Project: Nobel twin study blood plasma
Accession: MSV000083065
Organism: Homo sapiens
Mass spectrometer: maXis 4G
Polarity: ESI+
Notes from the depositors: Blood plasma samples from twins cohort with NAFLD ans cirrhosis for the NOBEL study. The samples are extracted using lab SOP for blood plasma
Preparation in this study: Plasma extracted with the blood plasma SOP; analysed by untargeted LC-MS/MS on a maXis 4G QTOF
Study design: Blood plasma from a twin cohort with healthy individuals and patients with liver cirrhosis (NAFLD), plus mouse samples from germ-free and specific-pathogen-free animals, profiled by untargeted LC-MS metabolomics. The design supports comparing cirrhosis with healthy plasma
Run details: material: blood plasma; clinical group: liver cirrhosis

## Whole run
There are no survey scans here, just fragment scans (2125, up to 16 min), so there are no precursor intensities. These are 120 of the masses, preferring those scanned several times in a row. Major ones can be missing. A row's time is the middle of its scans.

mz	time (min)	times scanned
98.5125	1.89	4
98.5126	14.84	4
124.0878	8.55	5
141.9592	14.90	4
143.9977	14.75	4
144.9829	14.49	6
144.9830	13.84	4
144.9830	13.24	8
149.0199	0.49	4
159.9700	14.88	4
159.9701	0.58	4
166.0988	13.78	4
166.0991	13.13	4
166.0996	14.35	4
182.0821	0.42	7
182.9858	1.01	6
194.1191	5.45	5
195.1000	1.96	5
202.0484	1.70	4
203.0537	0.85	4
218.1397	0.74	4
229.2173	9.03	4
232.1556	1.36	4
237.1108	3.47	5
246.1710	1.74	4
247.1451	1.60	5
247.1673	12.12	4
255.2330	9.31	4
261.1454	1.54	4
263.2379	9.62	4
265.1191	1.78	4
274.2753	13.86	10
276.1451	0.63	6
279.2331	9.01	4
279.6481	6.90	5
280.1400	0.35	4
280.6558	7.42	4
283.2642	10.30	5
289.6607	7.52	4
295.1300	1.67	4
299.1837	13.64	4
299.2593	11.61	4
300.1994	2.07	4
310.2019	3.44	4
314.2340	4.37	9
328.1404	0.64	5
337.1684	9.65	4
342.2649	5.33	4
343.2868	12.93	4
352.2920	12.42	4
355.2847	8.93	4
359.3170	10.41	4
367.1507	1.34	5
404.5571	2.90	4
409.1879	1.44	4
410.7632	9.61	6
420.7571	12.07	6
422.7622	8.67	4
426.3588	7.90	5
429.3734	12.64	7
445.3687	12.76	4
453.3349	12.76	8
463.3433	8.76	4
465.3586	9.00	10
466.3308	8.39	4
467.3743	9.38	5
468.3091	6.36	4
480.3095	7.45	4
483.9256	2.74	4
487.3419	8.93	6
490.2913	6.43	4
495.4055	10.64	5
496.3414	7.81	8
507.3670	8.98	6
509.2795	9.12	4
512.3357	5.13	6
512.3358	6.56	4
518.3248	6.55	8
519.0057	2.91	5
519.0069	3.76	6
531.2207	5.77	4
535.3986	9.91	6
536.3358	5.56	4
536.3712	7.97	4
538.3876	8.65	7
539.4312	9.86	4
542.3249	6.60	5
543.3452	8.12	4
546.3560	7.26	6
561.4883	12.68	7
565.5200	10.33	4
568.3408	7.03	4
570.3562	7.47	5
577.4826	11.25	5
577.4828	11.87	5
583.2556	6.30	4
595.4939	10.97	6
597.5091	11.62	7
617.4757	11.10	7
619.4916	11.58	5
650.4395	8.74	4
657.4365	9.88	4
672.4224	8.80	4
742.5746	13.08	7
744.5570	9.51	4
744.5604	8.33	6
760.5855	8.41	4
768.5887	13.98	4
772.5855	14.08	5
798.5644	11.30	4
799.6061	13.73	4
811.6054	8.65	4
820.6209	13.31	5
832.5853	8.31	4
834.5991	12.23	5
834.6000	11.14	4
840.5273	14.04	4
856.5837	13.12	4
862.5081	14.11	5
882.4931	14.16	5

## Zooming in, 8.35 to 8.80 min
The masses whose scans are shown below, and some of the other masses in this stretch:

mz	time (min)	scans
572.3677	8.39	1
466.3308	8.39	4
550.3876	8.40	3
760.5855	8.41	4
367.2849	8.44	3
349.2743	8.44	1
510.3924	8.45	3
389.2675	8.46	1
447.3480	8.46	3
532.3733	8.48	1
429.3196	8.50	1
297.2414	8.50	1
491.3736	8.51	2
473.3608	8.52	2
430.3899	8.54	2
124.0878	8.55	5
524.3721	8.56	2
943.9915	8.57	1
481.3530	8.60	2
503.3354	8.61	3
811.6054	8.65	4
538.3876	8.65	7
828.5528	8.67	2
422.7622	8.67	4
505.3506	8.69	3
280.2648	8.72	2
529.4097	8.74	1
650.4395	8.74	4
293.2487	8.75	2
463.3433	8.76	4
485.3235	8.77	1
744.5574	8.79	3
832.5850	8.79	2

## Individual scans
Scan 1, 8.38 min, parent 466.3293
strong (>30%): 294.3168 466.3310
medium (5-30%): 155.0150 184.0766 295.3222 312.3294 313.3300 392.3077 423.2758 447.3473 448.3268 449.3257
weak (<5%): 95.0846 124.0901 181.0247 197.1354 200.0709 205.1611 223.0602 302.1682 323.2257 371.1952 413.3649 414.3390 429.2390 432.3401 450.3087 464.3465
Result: A weak lead: LPE O-18:1, C23H48NO6P, [M+H]+. (p = 0.58).
Annotated peaks:
  466.3310 = precursor
  294.3168 = C20H40N+

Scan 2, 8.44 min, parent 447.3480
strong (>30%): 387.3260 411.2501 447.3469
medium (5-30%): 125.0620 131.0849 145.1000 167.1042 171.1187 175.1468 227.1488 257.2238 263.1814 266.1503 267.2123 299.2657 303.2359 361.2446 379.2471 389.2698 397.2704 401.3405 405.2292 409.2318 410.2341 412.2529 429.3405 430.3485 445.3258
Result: Best ion formula, uncertain: C28H47O4+. Much of the strong signal is not assigned to this ion.

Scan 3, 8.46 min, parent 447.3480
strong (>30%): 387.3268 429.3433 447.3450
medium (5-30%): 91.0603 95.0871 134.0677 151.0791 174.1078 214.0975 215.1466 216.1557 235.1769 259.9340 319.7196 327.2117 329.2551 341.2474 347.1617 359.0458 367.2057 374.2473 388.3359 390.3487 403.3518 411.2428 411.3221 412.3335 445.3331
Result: Precursor loses C2H4O2 to 387.3268.

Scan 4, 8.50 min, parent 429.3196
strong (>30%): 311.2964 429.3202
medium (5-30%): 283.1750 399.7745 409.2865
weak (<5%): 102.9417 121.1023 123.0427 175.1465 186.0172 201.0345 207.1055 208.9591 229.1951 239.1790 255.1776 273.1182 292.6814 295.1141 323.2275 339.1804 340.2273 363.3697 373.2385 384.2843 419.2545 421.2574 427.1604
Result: Small ions: 121.1023 C9H13+.

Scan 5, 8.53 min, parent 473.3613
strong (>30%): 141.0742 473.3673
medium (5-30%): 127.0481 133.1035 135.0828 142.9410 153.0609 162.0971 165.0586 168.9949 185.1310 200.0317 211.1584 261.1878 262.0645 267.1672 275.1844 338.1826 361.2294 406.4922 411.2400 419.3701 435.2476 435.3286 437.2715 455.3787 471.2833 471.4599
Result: Best ion formula, uncertain: C30H49O4+. A better scan would help confirm this. Much of the strong signal is not assigned to this ion.

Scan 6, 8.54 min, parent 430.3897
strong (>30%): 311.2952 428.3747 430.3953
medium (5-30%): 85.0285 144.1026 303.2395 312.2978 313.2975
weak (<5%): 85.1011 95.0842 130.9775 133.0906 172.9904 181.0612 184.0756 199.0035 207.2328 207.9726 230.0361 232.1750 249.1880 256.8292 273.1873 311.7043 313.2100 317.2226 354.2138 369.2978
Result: Candidate ion formulas, none certain: C25H52NO4+ 0.56. If C25H52NO4+: peaks explained: 311.2952 C20H39O2+, 144.1026 C7H14NO2+, 85.0285 C4H5O2+.

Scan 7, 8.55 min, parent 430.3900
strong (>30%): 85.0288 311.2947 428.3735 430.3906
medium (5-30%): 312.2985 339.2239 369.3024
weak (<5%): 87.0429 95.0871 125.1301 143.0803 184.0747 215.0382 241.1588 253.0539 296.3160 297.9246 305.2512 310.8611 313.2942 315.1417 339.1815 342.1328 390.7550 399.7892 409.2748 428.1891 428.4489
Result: Tentatively bis(2-hydroxyethyl)-methyl-(2-octadecanoyloxyethyl)azanium, CCCCCCCCCCCCCCCCCC(=O)OCC[N+](C)(CCO)CCO or a related isomer (C25H52NO4, [M]+). A better scan would help confirm this. (p = 0.56).
Annotated peaks:
  430.3906 = precursor
  311.2947 = C20H39O2+
  85.0288 = C4H5O2+

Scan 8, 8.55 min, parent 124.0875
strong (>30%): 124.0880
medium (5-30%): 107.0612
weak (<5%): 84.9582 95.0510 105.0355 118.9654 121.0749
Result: Likely formula C6H9N3 ([M+H]+, ion C6H10N3+).

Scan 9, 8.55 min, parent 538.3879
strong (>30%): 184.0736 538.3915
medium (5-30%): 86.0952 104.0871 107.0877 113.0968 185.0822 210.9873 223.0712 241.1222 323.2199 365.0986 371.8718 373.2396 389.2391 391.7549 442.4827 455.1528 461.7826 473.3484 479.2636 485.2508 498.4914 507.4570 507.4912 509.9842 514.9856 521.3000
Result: Best ion formula, uncertain: C27H57NO7P+.

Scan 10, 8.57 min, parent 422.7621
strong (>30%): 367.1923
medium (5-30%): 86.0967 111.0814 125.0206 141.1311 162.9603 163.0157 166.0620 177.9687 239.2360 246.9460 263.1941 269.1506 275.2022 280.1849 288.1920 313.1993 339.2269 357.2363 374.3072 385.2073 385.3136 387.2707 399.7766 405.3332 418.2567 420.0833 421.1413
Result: Small ions: 111.0814 C7H11O+, 86.0967 C5H12N+.

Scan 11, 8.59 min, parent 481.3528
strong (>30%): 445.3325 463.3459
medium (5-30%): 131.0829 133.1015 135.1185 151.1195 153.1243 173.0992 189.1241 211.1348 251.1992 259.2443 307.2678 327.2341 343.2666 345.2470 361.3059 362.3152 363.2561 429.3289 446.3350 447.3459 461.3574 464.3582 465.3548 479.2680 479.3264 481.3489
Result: Precursor loses 2 H2O to 445.3325. Small ions: 133.1015 C10H13+.

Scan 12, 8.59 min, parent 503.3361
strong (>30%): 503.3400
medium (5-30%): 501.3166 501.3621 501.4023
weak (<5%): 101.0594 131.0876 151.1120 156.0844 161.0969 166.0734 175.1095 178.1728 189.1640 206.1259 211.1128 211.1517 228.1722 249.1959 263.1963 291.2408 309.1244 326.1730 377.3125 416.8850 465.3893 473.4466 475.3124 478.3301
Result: Unknown.

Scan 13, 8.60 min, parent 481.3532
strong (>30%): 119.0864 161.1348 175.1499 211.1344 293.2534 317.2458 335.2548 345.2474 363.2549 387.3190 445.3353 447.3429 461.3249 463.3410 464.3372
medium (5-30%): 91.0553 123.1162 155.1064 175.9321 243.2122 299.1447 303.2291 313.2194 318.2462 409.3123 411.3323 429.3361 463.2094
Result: Small ions: 119.0864 C9H11+, 91.0553 C7H7+.

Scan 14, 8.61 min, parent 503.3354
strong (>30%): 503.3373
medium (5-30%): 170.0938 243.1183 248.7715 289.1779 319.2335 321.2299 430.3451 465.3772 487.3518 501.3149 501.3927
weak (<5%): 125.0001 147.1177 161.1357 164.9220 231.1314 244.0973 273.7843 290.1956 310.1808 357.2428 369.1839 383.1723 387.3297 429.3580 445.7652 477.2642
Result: Best ion formula, uncertain: C28H48NaO6+. A better scan would help confirm this.

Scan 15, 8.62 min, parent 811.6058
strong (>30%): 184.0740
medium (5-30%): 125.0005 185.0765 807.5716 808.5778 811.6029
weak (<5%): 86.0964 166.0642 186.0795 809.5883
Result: [M+H]+ of PC 38:4, C46H84NO8P. The selected precursor is its M+1 isotope peak. (p = 0.91)

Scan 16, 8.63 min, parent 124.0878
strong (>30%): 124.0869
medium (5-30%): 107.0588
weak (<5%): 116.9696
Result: Best ion formula, uncertain: C6H10N3+. A better scan would help confirm this.

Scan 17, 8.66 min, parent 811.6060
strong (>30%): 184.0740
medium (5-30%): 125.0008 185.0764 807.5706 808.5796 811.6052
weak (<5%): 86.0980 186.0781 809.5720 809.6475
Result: [M+H]+ of PC 38:4, C46H84NO8P. The selected precursor is its M+1 isotope peak. (p = 0.91)

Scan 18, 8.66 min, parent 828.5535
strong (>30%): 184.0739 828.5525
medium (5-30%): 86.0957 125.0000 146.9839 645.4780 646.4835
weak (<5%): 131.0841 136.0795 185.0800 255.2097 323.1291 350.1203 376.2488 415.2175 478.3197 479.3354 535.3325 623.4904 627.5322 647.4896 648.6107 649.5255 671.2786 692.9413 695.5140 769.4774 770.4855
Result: Best ion formula, uncertain: C46H80NNaO8P+. (p = 0.85). Likely class: Glycerophospholipids.
Annotated peaks:
  828.5525 = precursor
  146.9839 = C4H4O4P+
  86.0957 = C5H12N+

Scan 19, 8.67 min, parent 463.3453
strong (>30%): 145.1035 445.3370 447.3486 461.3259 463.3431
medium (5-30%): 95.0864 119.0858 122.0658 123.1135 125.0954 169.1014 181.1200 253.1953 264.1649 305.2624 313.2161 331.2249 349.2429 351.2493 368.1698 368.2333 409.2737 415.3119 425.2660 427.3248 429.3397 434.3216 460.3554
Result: Best ion formula, uncertain: C28H47O5+. A better scan would help confirm this.

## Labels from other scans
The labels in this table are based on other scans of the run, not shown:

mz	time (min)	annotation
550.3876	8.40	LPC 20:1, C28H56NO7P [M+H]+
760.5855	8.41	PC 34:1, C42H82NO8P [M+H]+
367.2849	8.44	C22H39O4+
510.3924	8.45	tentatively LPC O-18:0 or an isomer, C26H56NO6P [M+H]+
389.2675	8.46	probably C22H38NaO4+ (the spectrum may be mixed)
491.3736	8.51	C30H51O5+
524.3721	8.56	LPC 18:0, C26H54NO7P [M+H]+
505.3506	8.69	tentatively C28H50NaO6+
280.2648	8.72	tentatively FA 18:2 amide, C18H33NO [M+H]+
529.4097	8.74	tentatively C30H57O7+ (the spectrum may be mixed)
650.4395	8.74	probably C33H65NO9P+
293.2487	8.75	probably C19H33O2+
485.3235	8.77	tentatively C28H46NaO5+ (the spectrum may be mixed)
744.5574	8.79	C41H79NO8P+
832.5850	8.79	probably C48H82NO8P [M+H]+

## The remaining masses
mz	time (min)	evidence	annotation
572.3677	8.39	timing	probably [M+Na]+ of the molecule that gives 550.3876 (LPC 20:1)
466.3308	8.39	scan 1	tentatively LPE O-18:1, C23H48NO6P [M+H]+
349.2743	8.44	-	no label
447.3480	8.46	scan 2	tentatively C28H47O4+ (the spectrum may be mixed)
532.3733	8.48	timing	probably [M+Na]+ of the molecule that gives 510.3924 (tentatively LPC O-18:0 or an isomer)
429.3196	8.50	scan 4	no label
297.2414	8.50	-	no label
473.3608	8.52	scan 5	tentatively C30H49O4+ (the spectrum may be mixed)
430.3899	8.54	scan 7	tentatively bis(2-hydroxyethyl)-methyl-(2-octadecanoyloxyethyl)azanium or an isomer, C25H52NO4 [M]+, usually a lab contaminant
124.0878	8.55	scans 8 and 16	probably C6H9N3 [M+H]+
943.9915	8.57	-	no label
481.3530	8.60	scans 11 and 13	no label
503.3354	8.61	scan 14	tentatively C28H48NaO6+
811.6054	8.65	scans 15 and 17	perhaps an isotope peak of C46H85NO8P+
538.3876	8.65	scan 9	tentatively C27H57NO7P+
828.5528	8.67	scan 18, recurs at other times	tentatively C46H80NNaO8P+ (perhaps background, or a peak's tail)
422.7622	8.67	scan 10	no label
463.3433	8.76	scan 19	tentatively C28H47O5+

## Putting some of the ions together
- At 8.40 min, 2 masses probably come from one molecule, LPC 20:1 (C28H56NO7P): 550.3876 [M+H]+ and 572.3677 [M+Na]+.
- At 8.45 min, 2 masses probably come from one molecule, tentatively LPC O-18:0 or an isomer (C26H56NO6P): 510.3924 [M+H]+ and 532.3733 [M+Na]+.